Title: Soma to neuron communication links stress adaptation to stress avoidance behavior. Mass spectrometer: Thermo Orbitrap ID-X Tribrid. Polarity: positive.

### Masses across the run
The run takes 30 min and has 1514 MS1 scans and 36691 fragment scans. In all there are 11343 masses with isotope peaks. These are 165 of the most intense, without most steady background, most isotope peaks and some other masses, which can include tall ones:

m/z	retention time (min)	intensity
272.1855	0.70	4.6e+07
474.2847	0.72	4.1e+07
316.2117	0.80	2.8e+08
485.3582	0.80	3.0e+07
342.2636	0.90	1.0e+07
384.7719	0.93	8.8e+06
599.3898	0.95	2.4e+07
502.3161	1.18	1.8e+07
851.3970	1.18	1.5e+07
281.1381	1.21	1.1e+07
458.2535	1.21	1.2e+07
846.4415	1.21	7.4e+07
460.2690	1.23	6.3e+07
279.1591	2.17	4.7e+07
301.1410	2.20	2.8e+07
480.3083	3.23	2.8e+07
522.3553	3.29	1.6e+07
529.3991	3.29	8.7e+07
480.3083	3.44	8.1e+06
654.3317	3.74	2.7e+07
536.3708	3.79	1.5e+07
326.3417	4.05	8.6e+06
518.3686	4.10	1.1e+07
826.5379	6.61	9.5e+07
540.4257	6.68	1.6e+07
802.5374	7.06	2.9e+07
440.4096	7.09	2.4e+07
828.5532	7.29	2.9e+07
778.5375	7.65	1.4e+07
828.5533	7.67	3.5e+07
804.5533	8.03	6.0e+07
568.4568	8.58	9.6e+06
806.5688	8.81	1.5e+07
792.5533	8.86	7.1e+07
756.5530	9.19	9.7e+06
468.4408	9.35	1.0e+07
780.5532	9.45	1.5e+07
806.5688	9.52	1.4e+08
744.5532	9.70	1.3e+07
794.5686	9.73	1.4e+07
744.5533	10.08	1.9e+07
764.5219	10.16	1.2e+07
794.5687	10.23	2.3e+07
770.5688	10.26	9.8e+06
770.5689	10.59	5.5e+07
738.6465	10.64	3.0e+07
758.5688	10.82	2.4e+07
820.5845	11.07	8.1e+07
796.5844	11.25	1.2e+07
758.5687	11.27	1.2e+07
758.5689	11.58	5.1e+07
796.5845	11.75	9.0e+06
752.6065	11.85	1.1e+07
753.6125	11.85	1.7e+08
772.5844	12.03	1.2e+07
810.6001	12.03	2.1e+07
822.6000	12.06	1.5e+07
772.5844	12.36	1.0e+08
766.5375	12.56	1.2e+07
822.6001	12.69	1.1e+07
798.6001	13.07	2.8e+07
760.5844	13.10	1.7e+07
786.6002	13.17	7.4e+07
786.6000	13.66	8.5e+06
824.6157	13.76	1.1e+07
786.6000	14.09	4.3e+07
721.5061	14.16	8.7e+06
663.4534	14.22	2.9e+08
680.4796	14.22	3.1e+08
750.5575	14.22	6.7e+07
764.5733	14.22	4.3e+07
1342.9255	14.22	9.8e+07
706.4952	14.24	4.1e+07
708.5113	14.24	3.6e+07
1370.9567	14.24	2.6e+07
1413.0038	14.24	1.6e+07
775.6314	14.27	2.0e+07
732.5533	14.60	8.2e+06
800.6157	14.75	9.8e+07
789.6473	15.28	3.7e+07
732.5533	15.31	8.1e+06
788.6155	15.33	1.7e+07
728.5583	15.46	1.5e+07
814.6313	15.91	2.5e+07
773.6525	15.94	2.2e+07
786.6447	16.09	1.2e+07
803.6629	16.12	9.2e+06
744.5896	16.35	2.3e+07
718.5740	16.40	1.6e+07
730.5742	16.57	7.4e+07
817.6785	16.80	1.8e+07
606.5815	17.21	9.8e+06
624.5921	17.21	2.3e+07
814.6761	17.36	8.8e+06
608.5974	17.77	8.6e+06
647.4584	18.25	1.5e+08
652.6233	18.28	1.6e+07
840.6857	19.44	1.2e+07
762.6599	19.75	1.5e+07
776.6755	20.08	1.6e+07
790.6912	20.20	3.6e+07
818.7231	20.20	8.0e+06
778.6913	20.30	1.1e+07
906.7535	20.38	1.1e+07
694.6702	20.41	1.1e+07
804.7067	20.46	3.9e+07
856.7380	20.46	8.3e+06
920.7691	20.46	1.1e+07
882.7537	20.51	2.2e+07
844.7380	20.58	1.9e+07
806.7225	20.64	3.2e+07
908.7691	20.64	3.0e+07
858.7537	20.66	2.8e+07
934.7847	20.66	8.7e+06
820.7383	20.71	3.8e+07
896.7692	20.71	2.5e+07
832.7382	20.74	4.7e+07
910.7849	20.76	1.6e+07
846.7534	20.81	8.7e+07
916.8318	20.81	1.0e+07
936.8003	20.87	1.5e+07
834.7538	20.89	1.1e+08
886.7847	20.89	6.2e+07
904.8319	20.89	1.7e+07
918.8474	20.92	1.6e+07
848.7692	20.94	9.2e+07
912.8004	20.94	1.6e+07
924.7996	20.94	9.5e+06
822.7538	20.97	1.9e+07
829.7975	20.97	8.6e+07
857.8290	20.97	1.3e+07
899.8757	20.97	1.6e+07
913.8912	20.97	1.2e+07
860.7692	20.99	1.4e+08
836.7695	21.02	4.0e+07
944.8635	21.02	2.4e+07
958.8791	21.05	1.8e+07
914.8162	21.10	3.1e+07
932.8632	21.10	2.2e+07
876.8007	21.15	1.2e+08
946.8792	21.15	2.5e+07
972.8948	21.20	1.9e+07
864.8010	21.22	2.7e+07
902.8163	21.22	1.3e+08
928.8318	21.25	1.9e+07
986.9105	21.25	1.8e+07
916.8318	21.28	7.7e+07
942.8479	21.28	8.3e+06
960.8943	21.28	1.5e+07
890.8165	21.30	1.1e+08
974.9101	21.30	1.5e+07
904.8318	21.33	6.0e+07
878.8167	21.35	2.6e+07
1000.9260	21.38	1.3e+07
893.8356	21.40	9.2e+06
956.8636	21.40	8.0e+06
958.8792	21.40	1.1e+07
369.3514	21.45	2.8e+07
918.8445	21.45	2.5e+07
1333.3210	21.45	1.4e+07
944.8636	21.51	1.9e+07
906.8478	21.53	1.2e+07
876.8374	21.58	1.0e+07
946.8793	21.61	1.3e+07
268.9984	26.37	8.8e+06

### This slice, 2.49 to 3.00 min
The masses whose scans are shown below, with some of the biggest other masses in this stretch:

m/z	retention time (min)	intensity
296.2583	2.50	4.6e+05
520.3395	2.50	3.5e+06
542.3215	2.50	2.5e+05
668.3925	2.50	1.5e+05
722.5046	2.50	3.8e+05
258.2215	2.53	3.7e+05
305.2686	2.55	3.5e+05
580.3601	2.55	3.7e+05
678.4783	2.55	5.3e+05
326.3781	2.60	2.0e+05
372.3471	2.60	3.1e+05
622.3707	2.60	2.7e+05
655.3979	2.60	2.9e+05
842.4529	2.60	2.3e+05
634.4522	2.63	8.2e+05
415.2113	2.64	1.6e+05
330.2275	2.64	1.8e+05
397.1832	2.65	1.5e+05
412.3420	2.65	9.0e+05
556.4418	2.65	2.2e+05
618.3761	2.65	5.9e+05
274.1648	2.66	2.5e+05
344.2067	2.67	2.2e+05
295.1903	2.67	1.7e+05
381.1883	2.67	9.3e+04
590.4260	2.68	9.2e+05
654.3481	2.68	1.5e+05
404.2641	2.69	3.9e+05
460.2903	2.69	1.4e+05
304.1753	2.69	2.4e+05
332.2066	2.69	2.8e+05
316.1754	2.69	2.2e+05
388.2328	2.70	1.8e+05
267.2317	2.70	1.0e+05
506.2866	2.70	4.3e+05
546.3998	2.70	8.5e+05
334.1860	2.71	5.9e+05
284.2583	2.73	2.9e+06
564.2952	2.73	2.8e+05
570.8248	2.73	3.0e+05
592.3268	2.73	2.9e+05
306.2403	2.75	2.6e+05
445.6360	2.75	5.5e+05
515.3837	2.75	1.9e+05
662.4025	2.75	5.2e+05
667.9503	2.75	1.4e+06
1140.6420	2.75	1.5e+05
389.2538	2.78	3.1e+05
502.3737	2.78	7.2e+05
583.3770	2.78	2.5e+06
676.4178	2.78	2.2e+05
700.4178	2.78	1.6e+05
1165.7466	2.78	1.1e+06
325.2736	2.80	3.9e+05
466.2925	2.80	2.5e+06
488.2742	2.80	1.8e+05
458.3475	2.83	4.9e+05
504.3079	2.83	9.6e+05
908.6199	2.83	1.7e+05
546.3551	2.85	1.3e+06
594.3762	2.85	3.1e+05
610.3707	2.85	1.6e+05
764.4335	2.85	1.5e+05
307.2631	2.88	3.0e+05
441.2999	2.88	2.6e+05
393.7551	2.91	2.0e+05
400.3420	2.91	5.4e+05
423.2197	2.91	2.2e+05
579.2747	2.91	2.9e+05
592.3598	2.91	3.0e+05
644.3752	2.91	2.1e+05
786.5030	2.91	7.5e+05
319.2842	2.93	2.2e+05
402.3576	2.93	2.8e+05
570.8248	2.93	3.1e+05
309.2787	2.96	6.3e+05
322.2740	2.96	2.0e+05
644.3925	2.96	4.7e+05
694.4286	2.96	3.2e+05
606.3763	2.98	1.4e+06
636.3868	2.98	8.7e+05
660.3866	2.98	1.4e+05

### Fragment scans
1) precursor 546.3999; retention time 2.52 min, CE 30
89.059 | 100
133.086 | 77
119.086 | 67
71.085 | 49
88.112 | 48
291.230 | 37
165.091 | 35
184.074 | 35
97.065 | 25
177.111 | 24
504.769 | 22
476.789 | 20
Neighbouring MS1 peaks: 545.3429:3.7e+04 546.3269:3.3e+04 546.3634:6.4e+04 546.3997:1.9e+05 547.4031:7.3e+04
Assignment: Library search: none. No formula scored well. Low-mass fragments fit 133.086 C6H13O3+, 119.086 C9H11+, 97.065 C6H9O+, 89.059 C4H9O2+, 88.112 C5H14N+, 71.085 C5H11+. Often a marker: 133.086 (polyethylene glycol unit), 89.059 (polyethylene glycol unit); isomers are possible.

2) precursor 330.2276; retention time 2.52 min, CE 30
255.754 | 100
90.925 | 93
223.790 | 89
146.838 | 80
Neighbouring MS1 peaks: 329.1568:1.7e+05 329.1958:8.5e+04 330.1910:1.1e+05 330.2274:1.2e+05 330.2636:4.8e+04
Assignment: Best ion formula, uncertain: C17H32NO5+. A better scan would help confirm this. Much of the strong signal is not assigned to this ion. The spectrum may be mixed.

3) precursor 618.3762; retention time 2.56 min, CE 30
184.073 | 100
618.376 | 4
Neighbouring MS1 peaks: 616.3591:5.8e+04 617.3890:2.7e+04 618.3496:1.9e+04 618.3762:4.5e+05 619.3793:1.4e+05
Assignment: Best ion formula, uncertain: C31H57NO9P+. Class: Glycerophospholipids.
Annotated peaks: m/z 184.073 C5H15NO4P+; m/z 618.376 C31H57NO9P+ (precursor)

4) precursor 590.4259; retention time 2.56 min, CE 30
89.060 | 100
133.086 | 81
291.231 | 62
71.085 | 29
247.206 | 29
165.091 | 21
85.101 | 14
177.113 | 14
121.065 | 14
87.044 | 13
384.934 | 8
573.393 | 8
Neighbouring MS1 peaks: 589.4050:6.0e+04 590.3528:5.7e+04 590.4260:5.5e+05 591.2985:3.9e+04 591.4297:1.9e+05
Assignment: [M+NH4]+ of C31H56O9; a weak lead is CCCCCCCCCc1ccc(OCCOCCOCCOCCOCCOCCOCCOCCO)cc1 or something close to it. Class: Phenol ethers.
Structure candidates for C31H56O9 [M+NH4]+, most likely first: 0.42 CCCCCCCCCc1ccc(OCCOCCOCCOCCOCCOCCOCCOCCO)cc1; 0.07 CCCCCCC(C)(C)c1ccc(OCCOCCOCCOCCOCCOCCOCCOCCO)cc1; 0.03 CCC(C)CCC(CC)c1ccc(OCCOCCOCCOCCOCCOCCOCCOCCO)cc1; 0.48 none of these
Annotated peaks: m/z 71.085 C5H11+; m/z 85.101 C6H13+; m/z 87.044 C4H7O2+; m/z 121.065 C8H9O+; m/z 165.091 C10H13O2+; m/z 247.206 C17H27O+; m/z 291.231 C19H31O2+

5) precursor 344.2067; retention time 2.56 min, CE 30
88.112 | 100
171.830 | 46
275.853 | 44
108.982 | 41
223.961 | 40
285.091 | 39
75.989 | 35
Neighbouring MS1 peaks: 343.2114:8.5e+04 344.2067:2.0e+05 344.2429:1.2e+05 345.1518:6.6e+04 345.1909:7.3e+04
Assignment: Best ion formula, uncertain: C17H30NO6+. This ion alone may not settle the call. Much of the strong signal is not assigned to this ion. The spectrum may be mixed.

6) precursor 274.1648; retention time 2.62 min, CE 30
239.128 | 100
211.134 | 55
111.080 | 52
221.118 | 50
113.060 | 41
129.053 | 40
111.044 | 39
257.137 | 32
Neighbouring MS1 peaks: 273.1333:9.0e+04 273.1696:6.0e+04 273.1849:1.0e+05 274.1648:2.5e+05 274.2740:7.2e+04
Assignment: Likely formula C13H20O5 ([M+NH4]+, ion C13H24NO5+).
Structure candidates for C13H20O5 [M+NH4]+, most likely first: 0.19 CC1CC(C)(C2OC(=O)C(C)C(O)C2C)OC1=O; 0.08 CC(=O)C1(C)CC2(O)CC(C)(C(C)=O)OC2(C)O1; 0.73 none of these
Annotated peaks: m/z 111.044 C6H7O2+; m/z 111.080 C7H11O+; m/z 113.060 C6H9O2+; m/z 239.128 C13H19O4+; m/z 257.137 C13H21O5+

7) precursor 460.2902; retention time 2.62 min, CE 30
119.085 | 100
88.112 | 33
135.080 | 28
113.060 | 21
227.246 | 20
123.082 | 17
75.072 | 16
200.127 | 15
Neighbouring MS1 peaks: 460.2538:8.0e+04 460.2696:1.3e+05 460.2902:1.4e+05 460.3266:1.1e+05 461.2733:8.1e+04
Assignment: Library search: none. Ranked ion formulas (unconfirmed): C23H42NO8+ 0.79. Assuming C23H42NO8+: peaks explained: 200.127 C10H18NO3+, 135.080 C9H11O+, 119.085 C9H11+, 113.060 C6H9O2+. The spectrum may be mixed.

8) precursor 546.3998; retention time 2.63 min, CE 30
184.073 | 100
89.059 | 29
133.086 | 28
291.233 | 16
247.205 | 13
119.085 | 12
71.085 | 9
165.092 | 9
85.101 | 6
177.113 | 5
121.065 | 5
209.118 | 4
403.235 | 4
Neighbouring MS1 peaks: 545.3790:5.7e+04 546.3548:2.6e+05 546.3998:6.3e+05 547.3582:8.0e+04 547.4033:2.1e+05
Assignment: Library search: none. No formula scored well. Low-mass fragments fit 133.086 C6H13O3+, 121.065 C8H9O+, 119.085 C9H11+, 89.059 C4H9O2+, 85.101 C6H13+, 71.085 C5H11+. Often a marker: 133.086 (polyethylene glycol unit), 89.059 (polyethylene glycol unit); isomers are possible.

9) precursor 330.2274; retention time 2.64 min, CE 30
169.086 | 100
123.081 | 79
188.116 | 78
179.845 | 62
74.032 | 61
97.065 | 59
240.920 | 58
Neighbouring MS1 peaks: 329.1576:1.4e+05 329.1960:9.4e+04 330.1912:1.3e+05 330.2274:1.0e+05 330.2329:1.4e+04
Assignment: Best ion formula, uncertain: C17H32NO5+. Much of the strong signal is not assigned to this ion. The spectrum may be mixed.

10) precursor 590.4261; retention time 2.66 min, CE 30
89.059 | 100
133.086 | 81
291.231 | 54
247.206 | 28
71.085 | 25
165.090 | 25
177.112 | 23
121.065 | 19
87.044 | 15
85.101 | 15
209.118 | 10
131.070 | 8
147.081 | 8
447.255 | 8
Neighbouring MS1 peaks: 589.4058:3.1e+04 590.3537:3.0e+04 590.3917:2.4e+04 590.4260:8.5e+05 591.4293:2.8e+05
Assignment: [M+NH4]+ of C31H56O9; a weak lead is CCCCCCCCCc1ccc(OCCOCCOCCOCCOCCOCCOCCOCCO)cc1 or something close to it. Class: Phenol ethers.
Structure candidates for C31H56O9 [M+NH4]+, most likely first: 0.30 CCCCCCCCCc1ccc(OCCOCCOCCOCCOCCOCCOCCOCCO)cc1; 0.20 CCCCCCC(C)(C)c1ccc(OCCOCCOCCOCCOCCOCCOCCOCCO)cc1; 0.50 none of these
Annotated peaks: m/z 71.085 C5H11+; m/z 85.101 C6H13+; m/z 87.044 C4H7O2+; m/z 121.065 C8H9O+; m/z 131.070 C6H11O3+; m/z 147.081 C10H11O+; m/z 165.090 C10H13O2+; m/z 209.118 C12H17O3+; m/z 247.206 C17H27O+; m/z 291.231 C19H31O2+

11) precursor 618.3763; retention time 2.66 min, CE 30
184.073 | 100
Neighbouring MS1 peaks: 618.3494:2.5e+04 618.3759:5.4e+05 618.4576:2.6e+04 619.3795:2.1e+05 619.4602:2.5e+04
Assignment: Best ion formula, uncertain: C31H57NO9P+.
Annotated peaks: m/z 184.073 C5H15NO4P+

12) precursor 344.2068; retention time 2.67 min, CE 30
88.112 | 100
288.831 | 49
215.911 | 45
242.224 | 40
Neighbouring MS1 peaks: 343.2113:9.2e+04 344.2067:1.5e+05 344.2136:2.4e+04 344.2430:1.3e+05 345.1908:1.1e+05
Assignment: Best ion formula, uncertain: C17H30NO6+. This ion alone may not settle the call. The spectrum may be mixed.
Annotated peaks: m/z 88.112 C5H14N+

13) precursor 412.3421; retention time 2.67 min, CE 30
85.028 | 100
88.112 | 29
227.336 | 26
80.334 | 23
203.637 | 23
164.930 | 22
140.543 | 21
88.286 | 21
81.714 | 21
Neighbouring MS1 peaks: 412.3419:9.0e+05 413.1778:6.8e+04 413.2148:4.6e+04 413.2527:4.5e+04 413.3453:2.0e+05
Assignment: Best ion formula, uncertain: C24H46NO4+. Much of the strong signal is not assigned to this ion.

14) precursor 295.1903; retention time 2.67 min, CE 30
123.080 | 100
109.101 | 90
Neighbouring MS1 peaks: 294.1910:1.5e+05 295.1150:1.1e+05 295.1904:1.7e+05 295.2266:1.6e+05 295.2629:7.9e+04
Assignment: Ion formula C17H27O4+; adduct and structure open.
Annotated peaks: m/z 109.101 C8H13+; m/z 123.080 C8H11O+

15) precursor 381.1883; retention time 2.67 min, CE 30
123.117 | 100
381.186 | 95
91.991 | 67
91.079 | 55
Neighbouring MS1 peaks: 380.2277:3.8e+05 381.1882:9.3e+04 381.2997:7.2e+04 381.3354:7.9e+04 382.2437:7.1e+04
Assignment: Best ion formula, uncertain: C18H30NaO7+. This ion alone may not settle the call. The spectrum may be mixed.

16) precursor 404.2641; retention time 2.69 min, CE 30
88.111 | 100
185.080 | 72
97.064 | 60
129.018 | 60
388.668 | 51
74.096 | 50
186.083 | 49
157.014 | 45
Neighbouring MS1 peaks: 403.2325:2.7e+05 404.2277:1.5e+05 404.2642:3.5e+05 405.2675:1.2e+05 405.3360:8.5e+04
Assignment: Best ion formula, uncertain: C20H38NO7+. A better scan would help confirm this. The spectrum may be mixed.
Annotated peaks: m/z 74.096 C4H12N+; m/z 88.111 C5H14N+; m/z 97.064 C6H9O+; m/z 129.018 C5H5O4+; m/z 157.014 C6H5O5+; m/z 185.080 C9H13O4+

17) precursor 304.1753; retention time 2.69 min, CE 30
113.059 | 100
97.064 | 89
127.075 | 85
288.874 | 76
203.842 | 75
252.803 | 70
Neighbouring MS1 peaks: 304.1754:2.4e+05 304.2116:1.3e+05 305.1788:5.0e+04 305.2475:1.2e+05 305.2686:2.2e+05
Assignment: Best ion formula, uncertain: C14H26NO6+.
Structure candidates for C14H22O6 [M+NH4]+, most likely first: 0.43 C=C(C)C(=O)OCCOCCOCCOC(=O)C(=C)C; 0.57 none of these
Annotated peaks: m/z 97.064 C6H9O+; m/z 113.059 C6H9O2+; m/z 127.075 C7H11O2+

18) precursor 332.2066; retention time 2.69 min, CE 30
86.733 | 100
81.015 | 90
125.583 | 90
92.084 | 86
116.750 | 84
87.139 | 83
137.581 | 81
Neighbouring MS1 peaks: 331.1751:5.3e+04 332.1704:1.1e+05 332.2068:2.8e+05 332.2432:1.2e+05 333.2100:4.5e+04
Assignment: Best ion formula, uncertain: C16H30NO6+. A better scan would help confirm this. Much of the strong signal is not assigned to this ion.

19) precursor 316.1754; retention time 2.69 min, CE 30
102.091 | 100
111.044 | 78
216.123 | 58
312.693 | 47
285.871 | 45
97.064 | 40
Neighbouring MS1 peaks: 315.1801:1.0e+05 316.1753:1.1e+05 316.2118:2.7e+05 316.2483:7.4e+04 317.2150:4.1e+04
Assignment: Best ion formula, uncertain: C15H26NO6+. The spectrum may be mixed.
Annotated peaks: m/z 97.064 C6H9O+; m/z 102.091 C5H12NO+; m/z 111.044 C6H7O2+; m/z 216.123 C10H18NO4+

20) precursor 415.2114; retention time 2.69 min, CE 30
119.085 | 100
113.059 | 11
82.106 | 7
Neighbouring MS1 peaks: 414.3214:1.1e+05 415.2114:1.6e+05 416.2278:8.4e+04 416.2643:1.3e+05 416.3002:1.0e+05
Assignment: Ion formula C24H31O6+; adduct and structure open.
Structure candidates, most likely first: 0.26 Schizandrin, COc1cc2c(c(OC)c1OC)-c1c(cc(OC)c(OC)c1OC)CC(C)(O)C(C)C2 as [M+H-H2O]+; 0.06 Dimethyldibenzylidene sorbitol, Cc1ccc(C2OC3COC(c4ccc(C)c(C)c4)OC3C(C(O)CO)O2)cc1C as [M+H]+; 0.03 CCc1ccc(C2OC3COC(c4ccc(CC)cc4)OC3C(C(O)CO)O2)cc1 as [M+H]+; 0.65 none of these
Annotated peaks: m/z 113.059 C6H9O2+; m/z 119.085 C9H11+

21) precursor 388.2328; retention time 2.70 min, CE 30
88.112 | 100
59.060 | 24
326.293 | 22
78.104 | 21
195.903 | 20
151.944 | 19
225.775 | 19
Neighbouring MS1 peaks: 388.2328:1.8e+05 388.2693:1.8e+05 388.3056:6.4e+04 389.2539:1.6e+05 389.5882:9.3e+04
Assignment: Best ion formula, uncertain: C19H34NO7+. This ion alone may not settle the call. Much of the strong signal is not assigned to this ion. The spectrum may be mixed.

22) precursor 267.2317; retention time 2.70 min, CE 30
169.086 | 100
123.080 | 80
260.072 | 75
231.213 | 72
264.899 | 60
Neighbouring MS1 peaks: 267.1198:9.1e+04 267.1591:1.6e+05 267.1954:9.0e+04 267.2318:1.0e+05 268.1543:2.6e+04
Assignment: Ion formula C17H31O2+; adduct and structure open. A better scan would help confirm this. The spectrum may be mixed.

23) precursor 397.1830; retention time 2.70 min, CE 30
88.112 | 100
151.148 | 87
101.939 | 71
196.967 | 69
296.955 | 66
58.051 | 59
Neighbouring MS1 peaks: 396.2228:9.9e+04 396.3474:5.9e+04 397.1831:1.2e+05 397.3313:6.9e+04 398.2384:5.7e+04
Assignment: Best ion formula, uncertain: C18H30NaO8+. This ion alone may not settle the call. Much of the strong signal is not assigned to this ion. The spectrum may be mixed.

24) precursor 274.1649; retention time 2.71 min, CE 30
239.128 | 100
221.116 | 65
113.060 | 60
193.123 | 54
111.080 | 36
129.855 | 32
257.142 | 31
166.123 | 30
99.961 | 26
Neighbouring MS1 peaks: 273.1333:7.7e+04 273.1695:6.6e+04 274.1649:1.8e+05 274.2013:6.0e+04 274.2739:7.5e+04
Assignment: Ion formula C13H24NO5+; adduct and structure open.
Annotated peaks: m/z 111.080 C7H11O+; m/z 113.060 C6H9O2+; m/z 166.123 C10H16NO+; m/z 221.116 C13H17O3+; m/z 239.128 C13H19O4+

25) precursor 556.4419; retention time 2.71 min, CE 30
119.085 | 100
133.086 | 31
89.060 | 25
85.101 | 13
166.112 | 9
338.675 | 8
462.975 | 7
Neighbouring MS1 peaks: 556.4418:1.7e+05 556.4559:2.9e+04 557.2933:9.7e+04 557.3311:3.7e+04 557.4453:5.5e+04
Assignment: Likely Octaethylene glycol monododecyl ether, CCCCCCCCCCCCOCCOCCOCCOCCOCCOCCOCCOCCO or a close isomer (C28H58O9, [M+NH4]+).
Annotated peaks: m/z 85.101 C6H13+; m/z 89.060 C4H9O2+; m/z 119.085 C9H11+; m/z 133.086 C6H13O3+

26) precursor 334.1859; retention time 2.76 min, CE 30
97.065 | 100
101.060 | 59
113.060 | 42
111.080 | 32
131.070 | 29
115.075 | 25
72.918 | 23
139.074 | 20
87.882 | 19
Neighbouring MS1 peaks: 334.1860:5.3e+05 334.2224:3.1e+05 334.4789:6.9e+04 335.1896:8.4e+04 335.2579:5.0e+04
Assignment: Ion formula C15H28NO7+; adduct and structure open.
Annotated peaks: m/z 97.065 C6H9O+; m/z 101.060 C5H9O2+; m/z 111.080 C7H11O+; m/z 113.060 C6H9O2+; m/z 115.075 C6H11O2+; m/z 131.070 C6H11O3+

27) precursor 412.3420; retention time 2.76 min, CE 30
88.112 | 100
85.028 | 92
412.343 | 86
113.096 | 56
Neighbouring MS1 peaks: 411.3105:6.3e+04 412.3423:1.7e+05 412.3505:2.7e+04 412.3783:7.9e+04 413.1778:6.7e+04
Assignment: Probably CAR 17:1, C24H46NO4, as [M]+. The spectrum may be mixed.
Annotated peaks: m/z 85.028 C4H5O2+; m/z 88.112 C5H14N+; m/z 113.096 C7H13O+; m/z 412.343 C24H46NO4+ (precursor)

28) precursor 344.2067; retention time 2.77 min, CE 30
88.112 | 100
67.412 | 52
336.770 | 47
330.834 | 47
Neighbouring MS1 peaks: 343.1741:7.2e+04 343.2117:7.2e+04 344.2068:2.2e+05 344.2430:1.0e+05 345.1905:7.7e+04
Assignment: Ion formula C17H30NO6+; adduct and structure open. This ion alone may not settle the call. Much of the strong signal is not assigned to this ion. The spectrum may be mixed.

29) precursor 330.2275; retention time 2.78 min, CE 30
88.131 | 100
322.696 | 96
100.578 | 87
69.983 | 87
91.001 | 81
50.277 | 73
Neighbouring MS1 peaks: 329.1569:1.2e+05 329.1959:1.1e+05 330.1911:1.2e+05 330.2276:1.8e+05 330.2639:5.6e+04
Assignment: Best ion formula, uncertain: C17H32NO5+. A better scan would help confirm this. Much of the strong signal is not assigned to this ion. The spectrum may be mixed.

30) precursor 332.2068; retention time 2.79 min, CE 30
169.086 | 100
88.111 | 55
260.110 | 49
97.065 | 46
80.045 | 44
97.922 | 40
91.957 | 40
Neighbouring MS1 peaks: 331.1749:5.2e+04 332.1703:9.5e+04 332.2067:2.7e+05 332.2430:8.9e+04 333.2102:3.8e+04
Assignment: Best ion formula, uncertain: C16H30NO6+. A better scan would help confirm this.
Annotated peaks: m/z 88.111 C5H14N+; m/z 97.065 C6H9O+; m/z 169.086 C9H13O3+

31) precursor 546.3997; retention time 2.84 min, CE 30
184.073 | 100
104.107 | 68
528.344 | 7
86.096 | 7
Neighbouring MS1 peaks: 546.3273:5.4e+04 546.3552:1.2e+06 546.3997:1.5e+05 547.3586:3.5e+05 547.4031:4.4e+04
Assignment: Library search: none. No formula scored well. Low-mass fragments fit 104.107 C5H14NO+, 86.096 C5H12N+. Often a marker: 104.107 (choline); isomers are possible. The spectrum may be mixed.

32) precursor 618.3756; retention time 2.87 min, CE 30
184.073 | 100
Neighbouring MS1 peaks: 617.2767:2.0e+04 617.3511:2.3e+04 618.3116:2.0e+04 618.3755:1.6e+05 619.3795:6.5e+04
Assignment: Best ion formula, uncertain: C31H57NO9P+. This ion alone may not settle the call.
Annotated peaks: m/z 184.073 C5H15NO4P+

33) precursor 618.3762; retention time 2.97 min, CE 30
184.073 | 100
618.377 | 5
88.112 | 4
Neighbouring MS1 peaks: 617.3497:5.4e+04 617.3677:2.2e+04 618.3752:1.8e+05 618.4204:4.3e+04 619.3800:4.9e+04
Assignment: Best ion formula, uncertain: C31H57NO9P+. Class: Glycerophospholipids.
Annotated peaks: m/z 88.112 C5H14N+; m/z 184.073 C5H15NO4P+; m/z 618.377 C31H57NO9P+ (precursor)

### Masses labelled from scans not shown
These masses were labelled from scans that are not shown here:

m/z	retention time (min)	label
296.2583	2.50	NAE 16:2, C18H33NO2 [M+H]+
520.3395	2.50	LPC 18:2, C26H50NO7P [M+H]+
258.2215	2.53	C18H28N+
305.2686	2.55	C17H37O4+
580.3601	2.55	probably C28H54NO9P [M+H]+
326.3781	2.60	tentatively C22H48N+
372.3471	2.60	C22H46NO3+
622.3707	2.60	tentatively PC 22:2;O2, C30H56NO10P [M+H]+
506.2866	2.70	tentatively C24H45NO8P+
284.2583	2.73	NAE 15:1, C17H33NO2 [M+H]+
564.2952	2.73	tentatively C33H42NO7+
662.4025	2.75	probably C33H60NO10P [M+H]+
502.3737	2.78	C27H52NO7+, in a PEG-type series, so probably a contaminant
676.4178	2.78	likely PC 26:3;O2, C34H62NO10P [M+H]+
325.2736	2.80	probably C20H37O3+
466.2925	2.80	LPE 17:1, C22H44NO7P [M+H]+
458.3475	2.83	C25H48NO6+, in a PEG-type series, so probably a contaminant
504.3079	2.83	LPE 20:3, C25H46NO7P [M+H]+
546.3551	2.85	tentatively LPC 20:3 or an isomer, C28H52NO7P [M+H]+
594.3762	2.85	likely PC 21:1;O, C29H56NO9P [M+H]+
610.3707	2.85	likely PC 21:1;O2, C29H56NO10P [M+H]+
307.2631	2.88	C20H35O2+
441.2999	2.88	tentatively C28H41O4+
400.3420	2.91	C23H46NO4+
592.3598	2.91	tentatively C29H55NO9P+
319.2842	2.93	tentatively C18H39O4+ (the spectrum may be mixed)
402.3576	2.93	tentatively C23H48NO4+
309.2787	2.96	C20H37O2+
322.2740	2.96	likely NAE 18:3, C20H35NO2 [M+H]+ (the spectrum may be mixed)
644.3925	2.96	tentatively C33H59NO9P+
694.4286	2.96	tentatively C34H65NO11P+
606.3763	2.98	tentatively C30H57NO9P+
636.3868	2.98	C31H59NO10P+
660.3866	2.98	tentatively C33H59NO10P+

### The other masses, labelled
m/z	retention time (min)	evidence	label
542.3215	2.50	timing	probably [M+Na]+ of the molecule that gives 520.3395 (LPC 18:2)
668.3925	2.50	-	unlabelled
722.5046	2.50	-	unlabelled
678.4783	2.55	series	probably an ethoxylated polymer, in a series 44.026 Da apart in neutral mass
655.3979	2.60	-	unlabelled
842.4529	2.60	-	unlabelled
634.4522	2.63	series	probably an ethoxylated polymer, in a series 44.026 Da apart in neutral mass
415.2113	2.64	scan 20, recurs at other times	C24H31O6+ (perhaps background, or a peak's tail)
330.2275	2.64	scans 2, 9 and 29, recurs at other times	tentatively C17H32NO5+ (the spectrum may be mixed) (perhaps background, or a peak's tail)
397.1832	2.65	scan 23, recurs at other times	tentatively C18H30NaO8+ (the spectrum may be mixed) (perhaps background, or a peak's tail)
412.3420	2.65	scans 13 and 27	likely CAR 17:1, C24H46NO4 [M]+ (the spectrum may be mixed)
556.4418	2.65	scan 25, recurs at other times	likely Octaethylene glycol monododecyl ether or an isomer, C28H58O9 [M+NH4]+, usually a lab contaminant (perhaps background, or a peak's tail)
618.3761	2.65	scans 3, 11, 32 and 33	tentatively C31H57NO9P+
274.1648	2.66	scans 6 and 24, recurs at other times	probably C13H20O5 [M+NH4]+ (perhaps background, or a peak's tail)
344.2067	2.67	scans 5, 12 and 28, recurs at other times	tentatively C17H30NO6+ (the spectrum may be mixed) (perhaps background, or a peak's tail)
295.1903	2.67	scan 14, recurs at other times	C17H27O4+ (perhaps background, or a peak's tail)
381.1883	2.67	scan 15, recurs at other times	tentatively C18H30NaO7+ (the spectrum may be mixed) (perhaps background, or a peak's tail)
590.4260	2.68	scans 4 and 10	tentatively CCCCCCCCCc1ccc(OCCOCCOCCOCCOCCOCCOCCOCCO)cc1 or an isomer, C31H56O9 [M+NH4]+, usually a lab contaminant
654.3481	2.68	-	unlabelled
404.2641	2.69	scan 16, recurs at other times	tentatively C20H38NO7+ (the spectrum may be mixed) (perhaps background, or a peak's tail)
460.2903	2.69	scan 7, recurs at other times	unlabelled (perhaps background, or a peak's tail)
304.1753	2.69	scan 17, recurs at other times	tentatively C14H26NO6+ (perhaps background, or a peak's tail)
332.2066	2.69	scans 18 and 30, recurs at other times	tentatively C16H30NO6+ (the spectrum may be mixed) (perhaps background, or a peak's tail)
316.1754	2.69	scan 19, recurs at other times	tentatively C15H26NO6+ (the spectrum may be mixed) (perhaps background, or a peak's tail)
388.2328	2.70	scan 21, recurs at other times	tentatively C19H34NO7+ (the spectrum may be mixed) (perhaps background, or a peak's tail)
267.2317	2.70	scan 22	probably C17H31O2+ (the spectrum may be mixed)
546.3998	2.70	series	probably an ethoxylated polymer, in a series 44.026 Da apart in neutral mass
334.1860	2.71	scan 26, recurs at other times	C15H28NO7+ (perhaps background, or a peak's tail)
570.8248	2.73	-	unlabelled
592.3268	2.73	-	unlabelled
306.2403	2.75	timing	probably [M+Na]+ of the molecule that gives 284.2583 (NAE 15:1)
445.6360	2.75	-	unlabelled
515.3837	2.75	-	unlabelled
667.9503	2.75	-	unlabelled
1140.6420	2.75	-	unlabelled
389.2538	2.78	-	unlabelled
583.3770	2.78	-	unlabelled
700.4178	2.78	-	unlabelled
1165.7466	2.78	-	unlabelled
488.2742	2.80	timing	probably [M+Na]+ of the molecule that gives 466.2925 (LPE 17:1)
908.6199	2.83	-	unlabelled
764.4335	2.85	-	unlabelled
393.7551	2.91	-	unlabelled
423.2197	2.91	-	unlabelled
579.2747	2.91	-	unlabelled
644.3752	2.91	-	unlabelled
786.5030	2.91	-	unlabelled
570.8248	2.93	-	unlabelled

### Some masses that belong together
- At 2.50 min, 2 masses probably come from one molecule, LPC 18:2 (C26H50NO7P): 520.3395 [M+H]+ and 542.3215 [M+Na]+.
- At 2.73 min, 2 masses probably come from one molecule, NAE 15:1 (C17H33NO2): 284.2583 [M+H]+ and 306.2403 [M+Na]+.
- At 2.80 min, 2 masses probably come from one molecule, LPE 17:1 (C22H44NO7P): 466.2925 [M+H]+ and 488.2742 [M+Na]+.